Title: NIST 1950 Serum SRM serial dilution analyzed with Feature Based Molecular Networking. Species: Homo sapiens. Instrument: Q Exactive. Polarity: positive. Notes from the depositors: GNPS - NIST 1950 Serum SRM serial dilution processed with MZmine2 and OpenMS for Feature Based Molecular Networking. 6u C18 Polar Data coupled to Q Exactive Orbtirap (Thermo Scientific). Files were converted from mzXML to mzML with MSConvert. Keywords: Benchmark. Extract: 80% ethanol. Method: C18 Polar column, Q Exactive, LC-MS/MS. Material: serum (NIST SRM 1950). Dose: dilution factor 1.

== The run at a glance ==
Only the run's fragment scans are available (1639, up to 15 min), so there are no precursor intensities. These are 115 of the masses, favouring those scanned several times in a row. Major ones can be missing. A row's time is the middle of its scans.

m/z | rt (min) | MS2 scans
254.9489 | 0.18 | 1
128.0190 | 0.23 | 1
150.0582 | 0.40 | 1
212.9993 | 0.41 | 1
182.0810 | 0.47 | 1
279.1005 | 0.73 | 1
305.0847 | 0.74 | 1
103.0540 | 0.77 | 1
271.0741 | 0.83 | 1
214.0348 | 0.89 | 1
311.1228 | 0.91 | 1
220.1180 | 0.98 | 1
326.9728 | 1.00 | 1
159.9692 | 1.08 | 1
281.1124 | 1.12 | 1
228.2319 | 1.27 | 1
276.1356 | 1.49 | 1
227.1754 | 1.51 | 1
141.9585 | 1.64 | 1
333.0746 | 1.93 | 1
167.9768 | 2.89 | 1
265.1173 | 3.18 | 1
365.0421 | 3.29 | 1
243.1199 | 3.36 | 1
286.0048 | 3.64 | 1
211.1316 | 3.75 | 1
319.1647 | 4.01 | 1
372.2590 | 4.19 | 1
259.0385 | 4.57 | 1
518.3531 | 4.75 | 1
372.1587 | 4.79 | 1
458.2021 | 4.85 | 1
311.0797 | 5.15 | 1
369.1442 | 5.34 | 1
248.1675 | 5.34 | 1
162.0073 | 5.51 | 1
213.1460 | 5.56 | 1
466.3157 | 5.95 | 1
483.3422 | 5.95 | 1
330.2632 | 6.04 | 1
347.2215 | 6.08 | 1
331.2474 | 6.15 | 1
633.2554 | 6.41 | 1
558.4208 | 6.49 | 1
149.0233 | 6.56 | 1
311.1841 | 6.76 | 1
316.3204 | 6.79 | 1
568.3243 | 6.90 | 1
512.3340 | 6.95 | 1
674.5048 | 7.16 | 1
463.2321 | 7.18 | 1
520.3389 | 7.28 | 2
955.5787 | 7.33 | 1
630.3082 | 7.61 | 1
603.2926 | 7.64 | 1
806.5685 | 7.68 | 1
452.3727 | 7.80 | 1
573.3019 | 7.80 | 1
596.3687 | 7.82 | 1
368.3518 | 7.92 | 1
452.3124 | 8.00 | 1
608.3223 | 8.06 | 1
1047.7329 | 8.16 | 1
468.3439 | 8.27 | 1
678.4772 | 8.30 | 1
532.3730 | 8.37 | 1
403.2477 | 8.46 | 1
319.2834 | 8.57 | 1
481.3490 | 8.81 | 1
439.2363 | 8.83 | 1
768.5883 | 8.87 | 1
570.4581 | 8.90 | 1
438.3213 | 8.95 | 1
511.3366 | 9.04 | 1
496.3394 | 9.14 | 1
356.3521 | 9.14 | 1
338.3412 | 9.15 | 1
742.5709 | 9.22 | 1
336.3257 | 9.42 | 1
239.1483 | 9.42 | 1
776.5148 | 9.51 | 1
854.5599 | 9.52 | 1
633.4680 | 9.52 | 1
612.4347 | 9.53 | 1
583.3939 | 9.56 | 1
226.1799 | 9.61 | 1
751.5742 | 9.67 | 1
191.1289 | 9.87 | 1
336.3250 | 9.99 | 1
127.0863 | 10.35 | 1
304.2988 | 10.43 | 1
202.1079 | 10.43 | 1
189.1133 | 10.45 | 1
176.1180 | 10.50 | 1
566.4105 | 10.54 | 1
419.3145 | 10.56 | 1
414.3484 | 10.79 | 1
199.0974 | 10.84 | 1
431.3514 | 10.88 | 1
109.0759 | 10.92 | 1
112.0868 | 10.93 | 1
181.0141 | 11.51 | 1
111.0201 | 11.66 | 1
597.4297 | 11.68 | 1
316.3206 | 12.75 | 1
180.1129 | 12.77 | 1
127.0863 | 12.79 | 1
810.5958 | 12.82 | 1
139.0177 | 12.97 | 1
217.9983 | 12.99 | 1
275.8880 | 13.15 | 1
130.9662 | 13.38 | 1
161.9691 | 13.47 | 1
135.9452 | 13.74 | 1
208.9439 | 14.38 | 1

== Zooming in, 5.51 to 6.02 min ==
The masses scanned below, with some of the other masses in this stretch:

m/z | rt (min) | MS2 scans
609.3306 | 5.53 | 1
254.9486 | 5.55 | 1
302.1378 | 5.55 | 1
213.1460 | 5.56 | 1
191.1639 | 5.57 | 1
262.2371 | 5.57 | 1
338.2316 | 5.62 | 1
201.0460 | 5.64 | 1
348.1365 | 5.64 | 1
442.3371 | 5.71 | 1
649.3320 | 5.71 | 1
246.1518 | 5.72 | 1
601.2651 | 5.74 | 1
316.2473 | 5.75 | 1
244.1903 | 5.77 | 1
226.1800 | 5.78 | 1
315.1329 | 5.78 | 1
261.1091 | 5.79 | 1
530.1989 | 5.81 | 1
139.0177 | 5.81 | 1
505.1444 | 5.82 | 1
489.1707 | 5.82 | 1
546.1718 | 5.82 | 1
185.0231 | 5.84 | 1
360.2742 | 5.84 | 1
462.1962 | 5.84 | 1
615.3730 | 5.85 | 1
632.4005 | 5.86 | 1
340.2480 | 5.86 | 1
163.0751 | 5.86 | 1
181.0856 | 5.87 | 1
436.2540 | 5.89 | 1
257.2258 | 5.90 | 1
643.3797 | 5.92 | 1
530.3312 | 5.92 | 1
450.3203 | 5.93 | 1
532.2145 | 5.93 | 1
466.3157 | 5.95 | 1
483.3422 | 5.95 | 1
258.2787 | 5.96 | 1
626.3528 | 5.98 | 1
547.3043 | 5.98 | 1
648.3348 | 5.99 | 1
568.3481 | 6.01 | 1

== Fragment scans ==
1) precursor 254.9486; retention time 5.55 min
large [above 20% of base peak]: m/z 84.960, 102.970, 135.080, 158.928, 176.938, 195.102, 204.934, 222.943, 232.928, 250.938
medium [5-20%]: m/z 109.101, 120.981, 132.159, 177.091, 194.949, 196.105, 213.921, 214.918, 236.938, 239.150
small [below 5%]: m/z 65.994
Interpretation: Likely inorganic or metal-containing ion. (p = 0.80)

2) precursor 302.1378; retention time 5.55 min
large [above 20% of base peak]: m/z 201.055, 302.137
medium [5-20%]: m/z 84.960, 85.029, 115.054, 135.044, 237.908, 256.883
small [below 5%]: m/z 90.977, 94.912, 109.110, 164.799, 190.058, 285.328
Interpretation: Formula candidates: C17H20NO4+, score 0.78. Top candidate: [M+H]+ of C17H19NO4. Under C17H20NO4+: fragments: 201.055 C12H9O3+, 135.044 C8H7O2+, 115.054 C9H7+, 85.029 C4H5O2+. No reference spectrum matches.

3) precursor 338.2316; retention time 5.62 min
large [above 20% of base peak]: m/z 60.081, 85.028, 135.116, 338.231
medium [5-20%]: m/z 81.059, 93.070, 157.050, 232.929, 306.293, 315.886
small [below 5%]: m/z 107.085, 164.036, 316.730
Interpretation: Tentatively the lipid CAR 12:3 (C19H31NO4, [M+H]+). (p = 0.54).
Peak formulas, by exact mass:
  338.231 = precursor
  157.050 = C7H9O4+
  135.116 = C10H15+
  107.085 = C8H11+
  93.070 = C7H9+
  85.028 = C4H5O2+
  60.081 = C3H10N+

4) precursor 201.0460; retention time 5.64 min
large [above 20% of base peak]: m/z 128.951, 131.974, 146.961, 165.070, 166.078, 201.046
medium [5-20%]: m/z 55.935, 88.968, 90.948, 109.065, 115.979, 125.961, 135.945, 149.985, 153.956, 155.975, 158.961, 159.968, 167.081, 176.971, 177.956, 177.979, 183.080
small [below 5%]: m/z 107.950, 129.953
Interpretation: Tentative composition C13H10Cl+. The call may need more than this one scan.

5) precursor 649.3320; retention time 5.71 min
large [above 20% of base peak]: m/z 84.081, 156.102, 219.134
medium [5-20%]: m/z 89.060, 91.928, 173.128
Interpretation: Small ions: 173.128 C8H17N2O2+, 156.102 C8H14NO2+, 89.060 C4H9O2+, 84.081 C5H10N+. Commonly read as 84.081 (lysine or pipecolate immonium), though other structures fit. Formula candidates: C33H49N2O11+, score 0.10. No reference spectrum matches.

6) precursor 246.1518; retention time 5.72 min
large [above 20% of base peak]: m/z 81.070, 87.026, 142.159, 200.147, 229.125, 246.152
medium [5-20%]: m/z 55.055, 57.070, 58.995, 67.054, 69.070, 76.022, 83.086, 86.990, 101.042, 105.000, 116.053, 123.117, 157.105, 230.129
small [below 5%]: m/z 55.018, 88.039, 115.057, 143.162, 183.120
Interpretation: [M+H]+ of C12H23NO2S, probably 2-octyl-1,3-thiazolidine-4-carboxylic acid, CCCCCCCCC1NC(C(=O)O)CS1. (p = 0.70). Class: Carboxylic acids and derivatives.
Ranked candidates for C12H23NO2S [M+H]+:
  2-octyl-1,3-thiazolidine-4-carboxylic acid, CCCCCCCCC1NC(C(=O)O)CS1, p=70%
  other, p=30%
Peak formulas, by exact mass:
  246.152 = precursor
  229.125 = C12H21O2S+
  200.147 = C11H22NS+
  183.120 = C11H19S+
  157.105 = C9H17S+
  142.159 = C9H20N+
  123.117 = C9H15+
  116.053 = C5H10NS+
  115.057 = C6H11S+
  105.000 = C3H5O2S+
  101.042 = C5H9S+
  88.039 = C3H6NO2+
  87.026 = C4H7S+
  86.990 = C3H3OS+
  83.086 = C6H11+
  81.070 = C6H9+
  76.022 = C2H6NS+
  69.070 = C5H9+
  67.054 = C5H7+
  58.995 = C2H3S+
  57.070 = C4H9+ (piece *CCCC)
  55.055 = C4H7+
  55.018 = C3H3O+

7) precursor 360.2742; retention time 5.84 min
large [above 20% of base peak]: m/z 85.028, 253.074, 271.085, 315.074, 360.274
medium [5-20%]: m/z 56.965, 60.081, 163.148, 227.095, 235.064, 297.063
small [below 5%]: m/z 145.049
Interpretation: acylcarnitine; CAR 12:0;O; C19H37NO5; [M+H]+.
Peak formulas, by exact mass:
  360.274 = precursor
  163.148 = C12H19+
  145.049 = C6H9O4+
  85.028 = C4H5O2+
  60.081 = C3H10N+

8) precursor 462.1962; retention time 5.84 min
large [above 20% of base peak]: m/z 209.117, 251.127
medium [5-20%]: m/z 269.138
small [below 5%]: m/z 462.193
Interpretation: Likely formula C20H28O11 ([M+NH4]+, ion C20H32NO11+). (p = 0.98).
Peak formulas, by exact mass:
  462.193 = precursor
  269.138 = C14H21O5+
  251.127 = C14H19O4+
  209.117 = C12H17O3+

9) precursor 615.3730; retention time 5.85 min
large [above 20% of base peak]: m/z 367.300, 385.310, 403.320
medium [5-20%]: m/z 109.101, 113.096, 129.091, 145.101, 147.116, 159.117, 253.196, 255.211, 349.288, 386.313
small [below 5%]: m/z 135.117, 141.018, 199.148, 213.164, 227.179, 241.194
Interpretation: Likely formula C32H54O11 ([M+H]+, ion C32H55O11+). (p = 0.92).
Peak formulas, by exact mass:
  403.320 = C26H43O3+
  385.310 = C26H41O2+
  255.211 = C19H27+
  253.196 = C19H25+
  241.194 = C18H25+
  227.179 = C17H23+
  213.164 = C16H21+
  199.148 = C15H19+
  159.117 = C12H15+
  147.116 = C11H15+
  145.101 = C11H13+
  141.018 = C6H5O4+
  135.117 = C10H15+
  129.091 = C7H13O2+
  113.096 = C7H13O+
  109.101 = C8H13+

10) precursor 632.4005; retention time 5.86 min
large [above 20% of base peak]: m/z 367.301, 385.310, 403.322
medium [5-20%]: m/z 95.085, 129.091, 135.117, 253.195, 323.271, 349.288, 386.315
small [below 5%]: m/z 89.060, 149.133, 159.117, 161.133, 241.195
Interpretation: Appears at about the same time as scan 9, and together they fit one molecule, C32H54O11, as [M+H]+ there and [M+NH4]+ here. The ion is then C32H58NO11+.

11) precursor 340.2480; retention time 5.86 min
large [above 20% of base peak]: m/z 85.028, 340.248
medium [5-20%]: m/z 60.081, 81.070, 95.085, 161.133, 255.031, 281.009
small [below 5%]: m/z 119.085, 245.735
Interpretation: Probably CAR 12:2, C19H33NO4, as [M+H]+. (p = 0.78).
Peak formulas, by exact mass:
  340.248 = precursor
  161.133 = C12H17+
  119.085 = C9H11+
  95.085 = C7H11+
  85.028 = C4H5O2+
  81.070 = C6H9+
  60.081 = C3H10N+

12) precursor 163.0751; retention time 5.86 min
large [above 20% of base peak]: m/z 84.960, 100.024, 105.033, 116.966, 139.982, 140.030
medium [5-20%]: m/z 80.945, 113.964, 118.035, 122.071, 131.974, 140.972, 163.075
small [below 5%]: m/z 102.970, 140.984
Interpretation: Composition C10H11O2+; not identified further. Possibly formed in the source. Some main peaks are unassigned, so the spectrum may be mixed.

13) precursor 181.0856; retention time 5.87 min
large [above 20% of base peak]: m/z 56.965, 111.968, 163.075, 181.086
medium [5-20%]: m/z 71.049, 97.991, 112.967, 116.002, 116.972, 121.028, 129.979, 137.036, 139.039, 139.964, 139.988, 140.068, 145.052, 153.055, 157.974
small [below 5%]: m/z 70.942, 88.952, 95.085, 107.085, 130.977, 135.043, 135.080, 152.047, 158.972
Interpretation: Tentative composition C10H13O3+. Possibly formed in the source.

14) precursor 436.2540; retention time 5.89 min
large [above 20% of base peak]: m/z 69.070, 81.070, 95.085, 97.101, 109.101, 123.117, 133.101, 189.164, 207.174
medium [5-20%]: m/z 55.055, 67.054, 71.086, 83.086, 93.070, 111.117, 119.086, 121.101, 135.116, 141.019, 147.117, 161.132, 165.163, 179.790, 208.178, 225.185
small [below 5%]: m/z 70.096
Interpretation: Likely formula C20H34O9 ([M+NH4]+, ion C20H38NO9+). (p = 0.93).
Peak formulas, by exact mass:
  225.185 = C14H25O2+
  207.174 = C14H23O+
  189.164 = C14H21+
  165.163 = C12H21+
  161.132 = C12H17+
  147.117 = C11H15+
  141.019 = C6H5O4+
  135.116 = C10H15+
  133.101 = C10H13+
  123.117 = C9H15+
  121.101 = C9H13+
  119.086 = C9H11+
  111.117 = C8H15+
  109.101 = C8H13+
  97.101 = C7H13+
  95.085 = C7H11+
  93.070 = C7H9+
  83.086 = C6H11+
  81.070 = C6H9+
  71.086 = C5H11+
  69.070 = C5H9+
  67.054 = C5H7+
  55.055 = C4H7+

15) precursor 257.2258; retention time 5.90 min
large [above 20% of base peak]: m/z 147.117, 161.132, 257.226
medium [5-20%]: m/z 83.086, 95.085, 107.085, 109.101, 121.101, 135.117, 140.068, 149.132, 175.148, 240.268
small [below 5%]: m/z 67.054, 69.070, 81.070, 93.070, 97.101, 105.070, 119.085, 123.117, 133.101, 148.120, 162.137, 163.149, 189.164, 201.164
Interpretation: Composition C19H29+; not identified further. (p = 1.00).
Ranked candidates:
  Androstane-3,17-diol, CC12CCC3C(CCC4CC(O)CCC43C)C1CCC2O as [M+H-2H2O]+, p=17%
  CC12CCCC1C1CC=C3CC(O)CCC3(C)C1CC2 as [M+H-H2O]+, p=9%
  CC12CCCC=C1CCC1C2CCC2(C)C(O)CCC12 as [M+H-H2O]+, p=9%
  other, p=65%
Peak formulas, by exact mass:
  257.226 = precursor
  201.164 = C15H21+
  189.164 = C14H21+
  175.148 = C13H19+
  163.149 = C12H19+
  161.132 = C12H17+
  149.132 = C11H17+
  147.117 = C11H15+
  135.117 = C10H15+
  133.101 = C10H13+
  123.117 = C9H15+
  121.101 = C9H13+
  119.085 = C9H11+
  109.101 = C8H13+
  107.085 = C8H11+
  105.070 = C8H9+
  97.101 = C7H13+
  95.085 = C7H11+
  93.070 = C7H9+
  83.086 = C6H11+
  81.070 = C6H9+
  69.070 = C5H9+
  67.054 = C5H7+

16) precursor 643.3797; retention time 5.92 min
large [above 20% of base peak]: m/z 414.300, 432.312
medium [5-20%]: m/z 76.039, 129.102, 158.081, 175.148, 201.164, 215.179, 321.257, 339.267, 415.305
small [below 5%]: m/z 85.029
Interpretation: Likely formula C32H51NO11 ([M+NH4]+, ion C32H55N2O11+). (p = 0.92).
Peak formulas, by exact mass:
  432.312 = C26H42NO4+
  414.300 = C26H40NO3+
  339.267 = C24H35O+
  321.257 = C24H33+
  215.179 = C16H23+
  201.164 = C15H21+
  175.148 = C13H19+
  158.081 = C7H12NO3+
  129.102 = C6H13N2O+
  85.029 = C4H5O2+
  76.039 = C2H6NO2+

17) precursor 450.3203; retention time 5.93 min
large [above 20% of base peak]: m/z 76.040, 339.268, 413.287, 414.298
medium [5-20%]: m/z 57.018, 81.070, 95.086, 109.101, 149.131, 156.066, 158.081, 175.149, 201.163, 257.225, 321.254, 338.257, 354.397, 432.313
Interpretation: Composition C26H44NO5+; not identified further.

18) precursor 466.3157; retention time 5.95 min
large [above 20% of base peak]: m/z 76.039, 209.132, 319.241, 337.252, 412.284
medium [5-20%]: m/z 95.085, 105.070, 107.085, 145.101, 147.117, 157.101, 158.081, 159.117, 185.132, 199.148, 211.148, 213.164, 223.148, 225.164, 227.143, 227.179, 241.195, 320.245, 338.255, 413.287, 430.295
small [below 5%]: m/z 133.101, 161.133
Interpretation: Putatively glycocholic acid (C26H43NO6, [M+H]+): CC(CCC(=O)NCC(=O)O)C1CCC2C3C(O)CC4CC(O)CCC4(C)C3CC(O)C12C.
Peak formulas, by exact mass:
  430.295 = C26H40NO4+
  412.284 = C26H38NO3+
  337.252 = C24H33O+
  319.241 = C24H31+
  241.195 = C18H25+
  227.179 = C17H23+
  227.143 = C16H19O+
  225.164 = C17H21+
  223.148 = C17H19+
  213.164 = C16H21+
  211.148 = C16H19+
  209.132 = C16H17+
  199.148 = C15H19+
  185.132 = C14H17+
  161.133 = C12H17+
  159.117 = C12H15+
  158.081 = C7H12NO3+ (piece *C(C)CCC(=O)NCC(=O)O)
  157.101 = C12H13+
  147.117 = C11H15+
  145.101 = C11H13+
  133.101 = C10H13+
  107.085 = C8H11+
  105.070 = C8H9+
  95.085 = C7H11+
  76.039 = C2H6NO2+

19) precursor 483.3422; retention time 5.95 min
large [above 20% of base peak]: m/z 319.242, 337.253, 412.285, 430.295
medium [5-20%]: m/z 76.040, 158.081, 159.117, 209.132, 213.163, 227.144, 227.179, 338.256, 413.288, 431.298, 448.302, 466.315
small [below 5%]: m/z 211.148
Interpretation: Appears at about the same time as scan 18, and the two masses fit one molecule, C26H43NO6, as [M+H]+ there and [M+NH4]+ here. C26H43NO6, [M+NH4]+: glycocholic acid or an isomer (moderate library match). CC(CCC(=O)NCC(=O)O)C1CCC2C3C(O)CC4CC(O)CCC4(C)C3CC(O)C12C.
Peak formulas, by exact mass:
  430.295 = C26H40NO4+
  412.285 = C26H38NO3+
  337.253 = C24H33O+
  319.242 = C24H31+
  227.179 = C17H23+
  213.163 = C16H21+
  211.148 = C16H19+
  209.132 = C16H17+
  159.117 = C12H15+
  158.081 = C7H12NO3+
  76.040 = C2H6NO2+

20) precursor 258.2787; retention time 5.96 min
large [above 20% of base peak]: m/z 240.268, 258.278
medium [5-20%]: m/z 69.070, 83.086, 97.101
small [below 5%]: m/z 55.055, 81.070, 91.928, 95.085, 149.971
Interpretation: Likely formula C16H35NO ([M+H]+, ion C16H36NO+). (p = 0.97).
Ranked candidates for C16H35NO [M+H]+:
  1-aminohexadecan-2-ol, CCCCCCCCCCCCCCC(O)CN, p=22%
  CCCCCCCCCCCCC(O)CCCN (in silico), p=3%
  other, p=75%
Peak formulas, by exact mass:
  258.278 = precursor
  240.268 = C16H34N+
  97.101 = C7H13+
  95.085 = C7H11+
  83.086 = C6H11+
  81.070 = C6H9+
  69.070 = C5H9+
  55.055 = C4H7+

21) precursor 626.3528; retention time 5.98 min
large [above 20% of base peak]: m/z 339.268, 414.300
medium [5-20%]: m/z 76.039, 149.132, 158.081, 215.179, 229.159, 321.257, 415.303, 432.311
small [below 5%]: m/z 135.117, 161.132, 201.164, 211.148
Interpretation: Appears at about the same time as scan 16, and together they fit one molecule, C32H51NO11, as [M+NH4]+ there and [M+H]+ here. So this ion is probably C32H52NO11+.
Ranked candidates for C32H51NO11 [M+H]+:
  Glycochenodeoxycholic acid 3-glucuronide, CC(CCC(=O)NCC(=O)O)C1CCC2C3C(O)CC4CC(OC5OC(C(=O)O)C(O)C(O)C5O)CCC4(C)C3CCC12C, p=17%
  CC(CCC(=O)NCC(=O)O)C1CCC2C3CCC4CC(OC5OC(C(=O)O)C(O)C(O)C5O)CCC4(C)C3CC(O)C12C (in silico), p=12%
  other, p=71%
Peak formulas, by exact mass:
  432.311 = C26H42NO4+
  414.300 = C26H40NO3+
  339.268 = C24H35O+
  321.257 = C24H33+
  229.159 = C16H21O+
  215.179 = C16H23+
  211.148 = C16H19+
  201.164 = C15H21+
  161.132 = C12H17+
  158.081 = C7H12NO3+
  149.132 = C11H17+
  135.117 = C10H15+
  76.039 = C2H6NO2+

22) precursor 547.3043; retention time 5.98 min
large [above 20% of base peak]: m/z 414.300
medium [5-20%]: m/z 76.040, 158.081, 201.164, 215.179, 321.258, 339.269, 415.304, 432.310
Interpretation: Composition C26H47N2O8S+; not identified further.

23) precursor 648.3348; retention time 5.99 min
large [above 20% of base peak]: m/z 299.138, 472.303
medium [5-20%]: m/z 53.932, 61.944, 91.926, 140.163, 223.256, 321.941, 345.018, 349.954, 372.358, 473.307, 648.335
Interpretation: Appears at about the same time as scan 16, and together they fit one molecule, C32H51NO11, as [M+NH4]+ there and [M+Na]+ here. That would make the ion C32H51NNaO11+.
Peak formulas, by exact mass:
  648.335 = precursor
  472.303 = C26H43NNaO5+

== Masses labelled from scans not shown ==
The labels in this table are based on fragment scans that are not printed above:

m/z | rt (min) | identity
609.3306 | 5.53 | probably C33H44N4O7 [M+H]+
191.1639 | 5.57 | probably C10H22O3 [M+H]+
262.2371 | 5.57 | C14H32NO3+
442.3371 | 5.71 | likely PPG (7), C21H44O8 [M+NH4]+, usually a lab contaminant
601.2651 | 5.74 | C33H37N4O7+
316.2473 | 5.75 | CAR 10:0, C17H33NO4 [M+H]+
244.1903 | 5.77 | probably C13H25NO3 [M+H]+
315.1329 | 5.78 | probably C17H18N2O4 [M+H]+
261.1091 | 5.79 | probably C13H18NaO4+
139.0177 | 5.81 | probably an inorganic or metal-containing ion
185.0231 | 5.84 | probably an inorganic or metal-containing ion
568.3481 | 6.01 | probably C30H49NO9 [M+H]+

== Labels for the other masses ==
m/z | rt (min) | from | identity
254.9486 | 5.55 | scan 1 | probably an inorganic or metal-containing ion
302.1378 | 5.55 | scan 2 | unlabelled
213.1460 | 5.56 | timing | probably [M+Na]+ of the molecule that gives 191.1639 (C10H22O3)
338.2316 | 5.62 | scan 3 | tentatively CAR 12:3, C19H31NO4 [M+H]+
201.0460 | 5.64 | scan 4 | tentatively C13H10Cl+
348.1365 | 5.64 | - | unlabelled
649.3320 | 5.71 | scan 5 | unlabelled
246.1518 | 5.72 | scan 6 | likely 2-octyl-1,3-thiazolidine-4-carboxylic acid, C12H23NO2S [M+H]+
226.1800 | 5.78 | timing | probably [M+H-H2O]+ of the molecule that gives 244.1903 (C13H25NO3)
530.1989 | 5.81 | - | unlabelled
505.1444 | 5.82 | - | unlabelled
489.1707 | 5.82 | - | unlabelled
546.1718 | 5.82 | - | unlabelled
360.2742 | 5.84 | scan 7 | CAR 12:0;O, C19H37NO5 [M+H]+
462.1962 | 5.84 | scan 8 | probably C20H28O11 [M+NH4]+
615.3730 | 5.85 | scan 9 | probably C32H54O11 [M+H]+
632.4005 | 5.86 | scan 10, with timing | probably [M+NH4]+ of the molecule that gives 615.3730 (C32H54O11)
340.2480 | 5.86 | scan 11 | likely CAR 12:2, C19H33NO4 [M+H]+
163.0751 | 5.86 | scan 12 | probably C10H11O2+ (the spectrum may be mixed)
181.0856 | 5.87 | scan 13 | tentatively C10H13O3+
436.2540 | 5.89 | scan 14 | probably C20H34O9 [M+NH4]+
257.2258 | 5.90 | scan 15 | C19H29+
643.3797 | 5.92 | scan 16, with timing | probably [M+NH4]+ of the molecule that gives 626.3528 (C32H51NO11)
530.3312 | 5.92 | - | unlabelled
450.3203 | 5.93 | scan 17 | probably C26H44NO5+
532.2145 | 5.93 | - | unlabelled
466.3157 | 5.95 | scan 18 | putatively glycocholic acid, C26H43NO6 [M+H]+
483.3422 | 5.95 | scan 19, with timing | probably [M+NH4]+ of the molecule that gives 466.3157 (putatively glycocholic acid)
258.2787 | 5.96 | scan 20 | probably C16H35NO [M+H]+
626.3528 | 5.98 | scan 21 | probably C32H51NO11 [M+H]+
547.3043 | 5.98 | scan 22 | probably C26H47N2O8S+
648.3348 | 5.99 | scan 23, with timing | probably [M+Na]+ of the molecule that gives 626.3528 (C32H51NO11)

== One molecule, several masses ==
- At 5.57 min, 2 masses probably come from one molecule, C10H22O3: 191.1639 [M+H]+ and 213.1460 [M+Na]+.
- At 5.77 min, 2 masses probably come from one molecule, C13H25NO3: 244.1903 [M+H]+ and 226.1800 [M+H-H2O]+.
- At 5.85 min, 2 masses probably come from one molecule, C32H54O11: 615.3730 [M+H]+ and 632.4005 [M+NH4]+.
- At 5.95 min, 2 masses probably come from one molecule, putatively glycocholic acid (C26H43NO6): 466.3157 [M+H]+ and 483.3422 [M+NH4]+.
- At 5.98 min, 3 masses probably come from one molecule, C32H51NO11: 626.3528 [M+H]+, 648.3348 [M+Na]+ and 643.3797 [M+NH4]+.